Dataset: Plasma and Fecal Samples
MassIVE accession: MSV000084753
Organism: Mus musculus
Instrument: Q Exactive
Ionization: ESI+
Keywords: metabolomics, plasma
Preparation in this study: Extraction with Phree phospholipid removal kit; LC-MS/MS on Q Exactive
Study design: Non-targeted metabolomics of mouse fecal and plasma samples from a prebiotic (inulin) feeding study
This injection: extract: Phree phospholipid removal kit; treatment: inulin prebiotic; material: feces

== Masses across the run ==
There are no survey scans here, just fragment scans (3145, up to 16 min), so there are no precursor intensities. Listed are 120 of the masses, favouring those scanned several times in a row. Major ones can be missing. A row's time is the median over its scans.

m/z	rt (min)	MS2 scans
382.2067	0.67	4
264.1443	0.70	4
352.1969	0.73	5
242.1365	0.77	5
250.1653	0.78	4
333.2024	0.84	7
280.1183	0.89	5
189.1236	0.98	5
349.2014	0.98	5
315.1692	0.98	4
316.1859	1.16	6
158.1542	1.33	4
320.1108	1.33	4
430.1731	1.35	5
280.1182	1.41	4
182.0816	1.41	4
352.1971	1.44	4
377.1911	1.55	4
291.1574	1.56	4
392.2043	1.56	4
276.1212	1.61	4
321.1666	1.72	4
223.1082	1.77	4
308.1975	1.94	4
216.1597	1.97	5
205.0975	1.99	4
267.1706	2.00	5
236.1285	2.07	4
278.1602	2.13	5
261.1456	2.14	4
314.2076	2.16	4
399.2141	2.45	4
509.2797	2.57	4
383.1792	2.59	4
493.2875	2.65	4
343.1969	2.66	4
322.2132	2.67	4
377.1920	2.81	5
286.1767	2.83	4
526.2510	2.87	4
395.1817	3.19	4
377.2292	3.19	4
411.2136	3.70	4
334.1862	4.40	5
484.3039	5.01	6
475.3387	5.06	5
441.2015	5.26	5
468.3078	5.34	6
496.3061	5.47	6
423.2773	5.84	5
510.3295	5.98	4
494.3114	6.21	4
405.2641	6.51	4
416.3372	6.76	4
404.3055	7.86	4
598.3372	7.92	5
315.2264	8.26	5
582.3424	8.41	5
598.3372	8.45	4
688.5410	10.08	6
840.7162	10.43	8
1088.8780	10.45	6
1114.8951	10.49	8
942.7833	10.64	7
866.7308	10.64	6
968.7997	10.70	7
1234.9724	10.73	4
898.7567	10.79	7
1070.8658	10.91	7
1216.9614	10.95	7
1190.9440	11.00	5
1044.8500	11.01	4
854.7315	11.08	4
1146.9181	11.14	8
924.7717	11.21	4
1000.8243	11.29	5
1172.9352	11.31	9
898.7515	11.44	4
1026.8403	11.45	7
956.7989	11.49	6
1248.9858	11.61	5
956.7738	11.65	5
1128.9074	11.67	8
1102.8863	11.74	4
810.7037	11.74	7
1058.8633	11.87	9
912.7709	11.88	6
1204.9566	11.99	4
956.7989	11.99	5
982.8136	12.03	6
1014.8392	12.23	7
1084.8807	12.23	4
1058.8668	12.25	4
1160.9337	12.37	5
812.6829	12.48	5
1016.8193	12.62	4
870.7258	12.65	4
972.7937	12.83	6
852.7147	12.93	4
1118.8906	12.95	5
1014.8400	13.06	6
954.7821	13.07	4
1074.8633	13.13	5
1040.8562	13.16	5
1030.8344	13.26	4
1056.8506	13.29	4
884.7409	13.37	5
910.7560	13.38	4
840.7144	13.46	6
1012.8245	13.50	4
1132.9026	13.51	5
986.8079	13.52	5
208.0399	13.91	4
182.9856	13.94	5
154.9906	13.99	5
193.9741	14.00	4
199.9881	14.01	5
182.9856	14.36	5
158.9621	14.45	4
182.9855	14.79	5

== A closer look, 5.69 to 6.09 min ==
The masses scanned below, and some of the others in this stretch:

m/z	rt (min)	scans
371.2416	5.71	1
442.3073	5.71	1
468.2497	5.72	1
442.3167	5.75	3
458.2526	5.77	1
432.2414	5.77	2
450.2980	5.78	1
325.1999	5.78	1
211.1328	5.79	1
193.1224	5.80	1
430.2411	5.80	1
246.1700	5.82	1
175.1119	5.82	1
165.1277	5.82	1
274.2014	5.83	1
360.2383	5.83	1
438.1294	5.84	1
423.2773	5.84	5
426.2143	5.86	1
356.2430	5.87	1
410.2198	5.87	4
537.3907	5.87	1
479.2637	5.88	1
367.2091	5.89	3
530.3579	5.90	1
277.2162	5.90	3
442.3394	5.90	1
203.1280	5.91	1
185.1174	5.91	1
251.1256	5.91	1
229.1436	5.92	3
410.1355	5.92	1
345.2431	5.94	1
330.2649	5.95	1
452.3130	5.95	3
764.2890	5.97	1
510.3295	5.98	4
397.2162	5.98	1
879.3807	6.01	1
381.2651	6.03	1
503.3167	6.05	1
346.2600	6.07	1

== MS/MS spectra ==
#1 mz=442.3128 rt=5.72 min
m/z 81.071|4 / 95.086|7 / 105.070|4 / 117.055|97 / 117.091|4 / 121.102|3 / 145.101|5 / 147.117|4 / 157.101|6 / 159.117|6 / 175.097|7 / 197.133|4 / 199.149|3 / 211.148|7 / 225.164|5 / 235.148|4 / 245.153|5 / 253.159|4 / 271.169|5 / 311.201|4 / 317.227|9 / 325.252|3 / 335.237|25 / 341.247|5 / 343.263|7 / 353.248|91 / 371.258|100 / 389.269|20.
Fragments with one fitting formula: 159.117 C12H15+, 157.101 C12H13+, 117.055 C5H9O3+, 95.086 C7H11+.

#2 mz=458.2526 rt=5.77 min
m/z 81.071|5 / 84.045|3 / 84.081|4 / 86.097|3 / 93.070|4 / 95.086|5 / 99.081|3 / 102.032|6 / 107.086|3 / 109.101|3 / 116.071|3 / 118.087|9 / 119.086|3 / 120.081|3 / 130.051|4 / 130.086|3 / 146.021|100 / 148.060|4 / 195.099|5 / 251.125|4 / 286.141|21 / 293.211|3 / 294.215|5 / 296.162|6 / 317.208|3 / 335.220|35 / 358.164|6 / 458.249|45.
Fragments with one fitting formula: 118.087 C5H12NO2+. Candidate ion formulas, none certain: C24H37NNaO6+ 0.10.

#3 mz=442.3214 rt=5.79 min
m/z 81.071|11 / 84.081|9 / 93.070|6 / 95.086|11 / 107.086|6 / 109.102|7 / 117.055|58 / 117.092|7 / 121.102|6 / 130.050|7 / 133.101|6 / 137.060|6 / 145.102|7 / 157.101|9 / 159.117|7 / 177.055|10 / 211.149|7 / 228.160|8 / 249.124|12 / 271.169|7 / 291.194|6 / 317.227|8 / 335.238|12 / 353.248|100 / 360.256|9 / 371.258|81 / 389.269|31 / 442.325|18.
Fragments with one fitting formula: 159.117 C12H15+, 157.101 C12H13+, 145.102 C11H13+, 133.101 C10H13+, 130.050 C5H8NO3+, 121.102 C9H13+, 117.092 C6H13O2+, 117.055 C5H9O3+, 109.102 C8H13+, 107.086 C8H11+, 95.086 C7H11+, 93.070 C7H9+, 84.081 C5H10N+, 81.071 C6H9+.

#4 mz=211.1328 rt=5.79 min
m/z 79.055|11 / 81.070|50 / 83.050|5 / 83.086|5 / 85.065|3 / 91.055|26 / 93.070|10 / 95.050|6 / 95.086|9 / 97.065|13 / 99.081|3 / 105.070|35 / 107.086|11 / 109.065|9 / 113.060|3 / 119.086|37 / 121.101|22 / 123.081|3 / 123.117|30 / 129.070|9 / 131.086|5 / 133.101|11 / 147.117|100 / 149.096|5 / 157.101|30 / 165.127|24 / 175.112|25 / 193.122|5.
Tentatively the lipid FA 12:2;O2 (C12H20O4, [M+H-H2O]+). Confidence 0.50.
Peak formulas, by exact mass:
  79.055 C6H7+
  81.070 C6H9+
  83.050 C5H7O+
  83.086 C6H11+
  91.055 C7H7+
  93.070 C7H9+
  95.050 C6H7O+
  95.086 C7H11+
  97.065 C6H9O+
  105.070 C8H9+
  107.086 C8H11+
  109.065 C7H9O+
  119.086 C9H11+ (loss of C3H8O3)
  121.101 C9H13+ (loss of C3H6O3)
  123.117 C9H15+ (loss of C3H4O3)
  129.070 C10H9+
  131.086 C10H11+
  133.101 C10H13+ (loss of C2H6O3)
  147.117 C11H15+ (loss of CH2O2 + H2O)
  149.096 C10H13O+ (loss of C2H6O2)
  157.101 C12H13+ (loss of 3 H2O)
  165.127 C11H17O+ (loss of CH2O2)
  175.112 C12H15O+ (loss of 2 H2O)
  193.122 C12H17O2+ (loss of H2O)

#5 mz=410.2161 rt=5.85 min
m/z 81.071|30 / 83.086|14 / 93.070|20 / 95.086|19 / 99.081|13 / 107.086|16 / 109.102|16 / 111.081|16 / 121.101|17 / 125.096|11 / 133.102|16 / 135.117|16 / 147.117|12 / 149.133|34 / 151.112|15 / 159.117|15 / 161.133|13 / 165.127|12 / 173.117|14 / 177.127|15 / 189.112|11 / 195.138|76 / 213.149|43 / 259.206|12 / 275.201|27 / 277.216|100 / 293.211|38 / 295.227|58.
Fragments with one fitting formula: 161.133 C12H17+, 159.117 C12H15+, 149.133 C11H17+, 147.117 C11H15+, 135.117 C10H15+, 133.102 C10H13+, 125.096 C8H13O+, 121.101 C9H13+, 111.081 C7H11O+, 109.102 C8H13+, 107.086 C8H11+, 99.081 C6H11O+, 95.086 C7H11+, 93.070 C7H9+, 83.086 C6H11+, 81.071 C6H9+. Candidate ion formulas, none certain: C21H32NO7+ 0.28.

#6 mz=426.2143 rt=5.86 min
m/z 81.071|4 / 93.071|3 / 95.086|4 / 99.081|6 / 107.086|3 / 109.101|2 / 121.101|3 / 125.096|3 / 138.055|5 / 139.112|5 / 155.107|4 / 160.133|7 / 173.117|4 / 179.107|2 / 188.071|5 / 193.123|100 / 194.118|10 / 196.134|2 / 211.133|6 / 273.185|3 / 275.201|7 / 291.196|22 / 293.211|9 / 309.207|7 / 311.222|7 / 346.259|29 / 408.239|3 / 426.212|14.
Precursor loses SO3 to 346.259. Fragments with one fitting formula: 160.133 C8H18NO2+, 139.112 C9H15O+, 99.081 C6H11O+. Candidate ion formulas, none certain: C21H32NO8+ 0.22.

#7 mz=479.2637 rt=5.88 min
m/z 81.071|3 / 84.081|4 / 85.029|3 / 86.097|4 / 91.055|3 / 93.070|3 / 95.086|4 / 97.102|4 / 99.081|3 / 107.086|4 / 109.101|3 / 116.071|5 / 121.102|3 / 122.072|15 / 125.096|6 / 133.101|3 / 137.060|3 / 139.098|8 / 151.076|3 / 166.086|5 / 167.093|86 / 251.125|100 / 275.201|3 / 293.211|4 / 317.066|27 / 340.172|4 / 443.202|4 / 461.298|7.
Tentative composition C24H40NaO8+. This ion alone may not settle the call.

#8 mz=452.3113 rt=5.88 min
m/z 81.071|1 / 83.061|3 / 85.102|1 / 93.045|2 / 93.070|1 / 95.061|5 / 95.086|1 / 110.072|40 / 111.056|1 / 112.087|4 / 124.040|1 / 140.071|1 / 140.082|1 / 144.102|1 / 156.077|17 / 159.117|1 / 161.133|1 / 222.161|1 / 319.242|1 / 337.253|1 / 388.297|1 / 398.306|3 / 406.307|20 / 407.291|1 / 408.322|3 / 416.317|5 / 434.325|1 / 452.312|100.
Likely formula C24H41N3O5 ([M+H]+, ion C24H42N3O5+). Confidence 0.90. Class: Carboxylic acids and derivatives.
Peak formulas, by exact mass:
  83.061 C4H7N2+
  93.045 C5H5N2+
  95.061 C5H7N2+
  110.072 C5H8N3+
  112.087 C5H10N3+
  156.077 C6H10N3O2+
  406.307 C23H40N3O3+ (loss of CH2O2)
  408.322 C23H42N3O3+ (loss of CO2)
  452.312 precursor
Structure candidates for C24H41N3O5 [M+H]+, most likely first:
  O=C(O)CCCCCCCCCCCCCCCCC(=O)NC(Cc1cnc[nH]1)C(=O)O (in silico): 0.09
  O=C(CCCCCCCC1OC1CCCCCCCCO)NC(Cc1cnc[nH]1)C(=O)O (in silico): 0.05
  other: 0.86

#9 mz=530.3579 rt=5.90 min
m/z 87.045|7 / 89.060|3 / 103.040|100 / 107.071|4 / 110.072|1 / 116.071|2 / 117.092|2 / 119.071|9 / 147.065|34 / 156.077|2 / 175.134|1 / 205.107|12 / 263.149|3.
Fragments with one fitting formula: 119.071 C5H11O3+, 103.040 C4H7O3+, 87.045 C4H7O2+. Candidate ion formulas, none certain: C26H54NNaO6P+ 0.43.

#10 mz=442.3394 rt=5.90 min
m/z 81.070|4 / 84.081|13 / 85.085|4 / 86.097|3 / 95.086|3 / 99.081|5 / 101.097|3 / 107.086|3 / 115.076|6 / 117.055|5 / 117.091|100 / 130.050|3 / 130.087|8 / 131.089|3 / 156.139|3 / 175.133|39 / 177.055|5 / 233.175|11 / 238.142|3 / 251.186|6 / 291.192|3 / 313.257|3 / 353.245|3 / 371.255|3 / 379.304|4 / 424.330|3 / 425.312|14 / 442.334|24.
[M+NH4]+ of C21H44O8, probably PPG (7), CC(O)COC(C)COC(C)COC(C)COC(C)COC(C)COC(C)CO. Confidence 0.72. Class: Organooxygen compounds.
Peak formulas, by exact mass:
  81.070 C6H9+
  99.081 C6H11O+
  115.076 C6H11O2+
  117.055 C5H9O3+
  117.091 C6H13O2+
  175.133 C9H19O3+
  233.175 C12H25O4+
  251.186 C12H27O5+
  425.312 C21H45O8+ (loss of NH3)
  442.334 precursor
Structure candidates for C21H44O8 [M+NH4]+, most likely first:
  PPG (7), CC(O)COC(C)COC(C)COC(C)COC(C)COC(C)COC(C)CO: 0.72
  CC(O)COCC(C)OCC(C)OCC(C)OCC(C)OCC(C)OCC(C)O: 0.04
  other: 0.24

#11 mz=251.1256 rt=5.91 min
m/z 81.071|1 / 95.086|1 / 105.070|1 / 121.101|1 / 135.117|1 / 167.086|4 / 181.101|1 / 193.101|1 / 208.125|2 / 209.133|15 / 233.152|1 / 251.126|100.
Composition C12H20NaO4+; not identified further. This ion alone may not settle the call.

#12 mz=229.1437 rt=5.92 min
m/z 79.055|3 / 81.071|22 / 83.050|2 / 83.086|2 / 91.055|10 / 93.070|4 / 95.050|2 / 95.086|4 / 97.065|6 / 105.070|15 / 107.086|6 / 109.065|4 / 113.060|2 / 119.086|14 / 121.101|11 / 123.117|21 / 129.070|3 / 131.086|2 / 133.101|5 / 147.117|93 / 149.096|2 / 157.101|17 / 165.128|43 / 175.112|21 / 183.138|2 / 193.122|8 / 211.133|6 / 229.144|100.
Level 3: C12H20O4 | [M+H]+ | FA 12:2;O2 or isomer. Compound class: fatty acid.
Peak formulas, by exact mass:
  79.055 C6H7+
  81.071 C6H9+
  83.050 C5H7O+
  83.086 C6H11+
  91.055 C7H7+
  93.070 C7H9+
  95.050 C6H7O+
  95.086 C7H11+
  97.065 C6H9O+
  105.070 C8H9+
  107.086 C8H11+
  109.065 C7H9O+
  113.060 C6H9O2+
  119.086 C9H11+
  121.101 C9H13+
  123.117 C9H15+
  129.070 C10H9+
  133.101 C10H13+
  147.117 C11H15+
  157.101 C12H13+
  165.128 C11H17O+ (loss of CH2O2 + H2O)
  175.112 C12H15O+ (loss of 3 H2O)
  183.138 C11H19O2+ (loss of CH2O2)
  193.122 C12H17O2+ (loss of 2 H2O)
  229.144 precursor

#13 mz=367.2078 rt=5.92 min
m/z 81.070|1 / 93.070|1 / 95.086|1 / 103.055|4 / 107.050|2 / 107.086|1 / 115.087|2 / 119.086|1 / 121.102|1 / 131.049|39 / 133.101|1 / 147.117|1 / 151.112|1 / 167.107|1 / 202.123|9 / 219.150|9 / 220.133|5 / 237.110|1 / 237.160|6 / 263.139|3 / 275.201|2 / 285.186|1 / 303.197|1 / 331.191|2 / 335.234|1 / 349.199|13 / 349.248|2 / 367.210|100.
Tentative composition C18H32NaO6+. This scan alone may not settle the call. Confidence 0.73.
Peak formulas, by exact mass:
  103.055 C8H7+
  107.050 C7H7O+
  131.049 C9H7O+
  275.201 C18H27O2+
  349.199 C18H30NaO5+ (loss of H2O)
  367.210 precursor

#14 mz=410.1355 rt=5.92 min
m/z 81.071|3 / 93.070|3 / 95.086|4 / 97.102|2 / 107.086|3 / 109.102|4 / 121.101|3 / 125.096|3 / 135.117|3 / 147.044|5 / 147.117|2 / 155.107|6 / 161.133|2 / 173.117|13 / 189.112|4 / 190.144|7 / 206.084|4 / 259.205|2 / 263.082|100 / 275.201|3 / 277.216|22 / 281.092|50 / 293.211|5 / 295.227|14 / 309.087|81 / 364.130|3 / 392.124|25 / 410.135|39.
Likely formula C21H19N3O6 ([M+H]+, ion C21H20N3O6+). Confidence 0.77.
Peak formulas, by exact mass:
  147.044 C9H7O2+
  263.082 C16H11N2O2+
  281.092 C16H13N2O3+
  309.087 C17H13N2O4+
  392.124 C21H18N3O5+ (loss of H2O)
  410.135 precursor
Structure candidates for C21H19N3O6 [M+H]+, most likely first:
  CC(O)C(NC(=O)c1cc2c([nH]c3ccccc32)c(-c2ccc(CO)o2)n1)C(=O)O (in silico): 0.15
  other: 0.85

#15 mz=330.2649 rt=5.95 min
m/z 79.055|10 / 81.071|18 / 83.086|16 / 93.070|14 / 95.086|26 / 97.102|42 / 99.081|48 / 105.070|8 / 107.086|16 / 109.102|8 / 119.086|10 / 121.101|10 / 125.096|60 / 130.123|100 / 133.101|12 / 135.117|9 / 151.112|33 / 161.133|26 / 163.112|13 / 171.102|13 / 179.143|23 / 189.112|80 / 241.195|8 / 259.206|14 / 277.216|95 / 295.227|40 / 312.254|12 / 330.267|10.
Composition C18H36NO4+; not identified further. Confidence 0.94.
Peak formulas, by exact mass:
  79.055 C6H7+
  81.071 C6H9+
  83.086 C6H11+
  93.070 C7H9+
  95.086 C7H11+
  97.102 C7H13+
  99.081 C6H11O+
  105.070 C8H9+
  107.086 C8H11+
  109.102 C8H13+
  119.086 C9H11+
  121.101 C9H13+
  125.096 C8H13O+
  133.101 C10H13+
  135.117 C10H15+
  151.112 C10H15O+
  161.133 C12H17+
  163.112 C11H15O+
  171.102 C9H15O3+
  179.143 C12H19O+
  189.112 C9H17O4+
  241.195 C18H25+
  259.206 C18H27O+
  277.216 C18H29O2+ (loss of 2 H2O + NH3)
  295.227 C18H31O3+ (loss of H2O + NH3)
  312.254 C18H34NO3+ (loss of H2O)
  330.267 precursor

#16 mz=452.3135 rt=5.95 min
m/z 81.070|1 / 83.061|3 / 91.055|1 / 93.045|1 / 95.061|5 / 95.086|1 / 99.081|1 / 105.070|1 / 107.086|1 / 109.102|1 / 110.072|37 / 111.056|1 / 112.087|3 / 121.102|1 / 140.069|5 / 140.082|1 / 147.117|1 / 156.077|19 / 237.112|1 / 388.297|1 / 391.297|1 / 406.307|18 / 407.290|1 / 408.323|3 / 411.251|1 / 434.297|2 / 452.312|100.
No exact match. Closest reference: FA 14:1 amide of histidine ([M+H]+ 364.2595), shifted by +88.0524 (+C4H8O2). (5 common, 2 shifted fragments) Formula C24H41N3O5, [M+H]+. Treat the relationship as a lead only.
Peak formulas, by exact mass:
  83.061 C4H7N2+
  93.045 C5H5N2+
  95.061 C5H7N2+
  95.086 C7H11+
  110.072 C5H8N3+
  156.077 C6H10N3O2+
  406.307 C23H40N3O3+ (loss of CH2O2)
  452.312 precursor

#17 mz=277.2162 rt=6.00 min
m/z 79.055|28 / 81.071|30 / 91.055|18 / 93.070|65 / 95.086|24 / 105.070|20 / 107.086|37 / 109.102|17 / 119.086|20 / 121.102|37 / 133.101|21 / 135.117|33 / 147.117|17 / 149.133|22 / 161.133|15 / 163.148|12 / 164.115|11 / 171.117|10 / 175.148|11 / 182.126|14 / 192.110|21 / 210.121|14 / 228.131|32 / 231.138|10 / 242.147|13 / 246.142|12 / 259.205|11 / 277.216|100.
Composition C18H29O2+; not identified further. Confidence 1.00.
Peak formulas, by exact mass:
  79.055 C6H7+
  81.071 C6H9+
  91.055 C7H7+
  93.070 C7H9+
  95.086 C7H11+
  105.070 C8H9+
  107.086 C8H11+
  109.102 C8H13+
  119.086 C9H11+
  121.102 C9H13+
  133.101 C10H13+
  135.117 C10H15+
  147.117 C11H15+
  149.133 C11H17+
  161.133 C12H17+
  163.148 C12H19+
  175.148 C13H19+
  259.205 C18H27O+ (loss of H2O)
  277.216 precursor

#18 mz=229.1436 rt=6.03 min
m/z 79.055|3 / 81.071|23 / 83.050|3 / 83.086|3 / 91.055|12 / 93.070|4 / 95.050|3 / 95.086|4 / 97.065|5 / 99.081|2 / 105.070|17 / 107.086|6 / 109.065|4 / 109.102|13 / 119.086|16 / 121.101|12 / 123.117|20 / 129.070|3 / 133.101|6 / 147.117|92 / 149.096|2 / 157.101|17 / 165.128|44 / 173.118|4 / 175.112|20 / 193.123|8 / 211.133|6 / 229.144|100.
[M+H]+ of C12H20O4. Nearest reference: FA 12:2;O2; the fit is partial. (fatty acid).
Peak formulas, by exact mass:
  79.055 C6H7+
  81.071 C6H9+
  83.050 C5H7O+
  83.086 C6H11+
  91.055 C7H7+
  93.070 C7H9+
  95.050 C6H7O+
  95.086 C7H11+
  97.065 C6H9O+
  99.081 C6H11O+
  105.070 C8H9+
  107.086 C8H11+
  109.065 C7H9O+
  109.102 C8H13+
  119.086 C9H11+
  121.101 C9H13+
  123.117 C9H15+
  129.070 C10H9+
  133.101 C10H13+
  147.117 C11H15+
  157.101 C12H13+
  165.128 C11H17O+ (loss of CH2O2 + H2O)
  175.112 C12H15O+ (loss of 3 H2O)
  193.123 C12H17O2+ (loss of 2 H2O)
  229.144 precursor

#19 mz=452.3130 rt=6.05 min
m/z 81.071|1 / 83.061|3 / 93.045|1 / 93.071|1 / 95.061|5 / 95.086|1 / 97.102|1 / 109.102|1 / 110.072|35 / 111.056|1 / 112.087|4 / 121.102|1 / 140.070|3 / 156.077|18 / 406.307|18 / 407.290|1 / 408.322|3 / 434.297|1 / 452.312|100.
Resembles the [M+H]+ spectrum of FA 14:1 amide of histidine (m/z 364.2595); the precursor differs by +C4H8O2. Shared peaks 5, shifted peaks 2. Likely C24H41N3O5, observed as [M+H]+. The scaffold is a hypothesis.
Peak formulas, by exact mass:
  83.061 C4H7N2+
  93.045 C5H5N2+
  95.061 C5H7N2+
  95.086 C7H11+
  110.072 C5H8N3+
  156.077 C6H10N3O2+
  406.307 C23H40N3O3+ (loss of CH2O2)
  452.312 precursor

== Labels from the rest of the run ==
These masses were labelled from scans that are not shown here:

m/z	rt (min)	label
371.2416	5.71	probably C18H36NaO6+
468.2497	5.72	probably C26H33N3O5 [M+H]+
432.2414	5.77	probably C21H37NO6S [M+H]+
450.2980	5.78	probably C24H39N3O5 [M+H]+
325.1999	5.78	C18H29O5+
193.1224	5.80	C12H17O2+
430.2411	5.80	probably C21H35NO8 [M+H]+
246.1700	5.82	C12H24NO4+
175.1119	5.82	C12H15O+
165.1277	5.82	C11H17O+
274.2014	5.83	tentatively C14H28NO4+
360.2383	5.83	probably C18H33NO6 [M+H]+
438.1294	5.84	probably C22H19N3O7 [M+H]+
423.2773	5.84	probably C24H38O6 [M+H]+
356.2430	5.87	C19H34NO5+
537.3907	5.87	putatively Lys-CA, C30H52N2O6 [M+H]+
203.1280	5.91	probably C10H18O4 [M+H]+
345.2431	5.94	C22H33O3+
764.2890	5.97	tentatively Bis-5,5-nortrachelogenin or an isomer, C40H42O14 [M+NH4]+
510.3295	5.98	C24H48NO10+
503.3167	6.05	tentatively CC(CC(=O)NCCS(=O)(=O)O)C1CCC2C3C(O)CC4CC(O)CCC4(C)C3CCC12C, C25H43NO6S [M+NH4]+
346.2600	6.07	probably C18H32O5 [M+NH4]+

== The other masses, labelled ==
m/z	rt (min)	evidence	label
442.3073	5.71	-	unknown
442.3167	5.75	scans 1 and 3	unknown
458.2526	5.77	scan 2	unknown
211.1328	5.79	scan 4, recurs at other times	tentatively FA 12:2;O2, C12H20O4 [M+H-H2O]+ (perhaps background, or a peak's tail)
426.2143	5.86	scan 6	unknown
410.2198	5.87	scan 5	unknown
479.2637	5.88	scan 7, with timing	probably [2M+Na]+ of the molecule that gives 229.1436 (tentatively FA 12:2;O2 or an isomer)
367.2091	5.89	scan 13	tentatively C18H32NaO6+
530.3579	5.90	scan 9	unknown
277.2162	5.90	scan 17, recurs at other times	C18H29O2+ (perhaps background, or a peak's tail)
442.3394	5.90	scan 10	likely PPG (7), C21H44O8 [M+NH4]+, usually a lab contaminant
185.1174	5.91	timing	probably [M+H-H2O]+ of the molecule that gives 203.1280 (C10H18O4)
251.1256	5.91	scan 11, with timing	probably [M+Na]+ of the molecule that gives 229.1436 (tentatively FA 12:2;O2 or an isomer)
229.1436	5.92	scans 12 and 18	tentatively FA 12:2;O2 or an isomer, C12H20O4 [M+H]+
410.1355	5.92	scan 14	probably C21H19N3O6 [M+H]+
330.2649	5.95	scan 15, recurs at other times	C18H36NO4+ (perhaps background, or a peak's tail)
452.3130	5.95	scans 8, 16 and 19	probably C24H41N3O5 [M+H]+
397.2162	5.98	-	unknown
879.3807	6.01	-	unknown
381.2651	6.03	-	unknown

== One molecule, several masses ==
- At 5.91 min, 2 masses probably come from one molecule, C10H18O4: 203.1280 [M+H]+ and 185.1174 [M+H-H2O]+.
- At 5.92 min, 3 masses probably come from one molecule, tentatively FA 12:2;O2 or an isomer (C12H20O4): 229.1436 [M+H]+, 251.1256 [M+Na]+ and 479.2637 [2M+Na]+.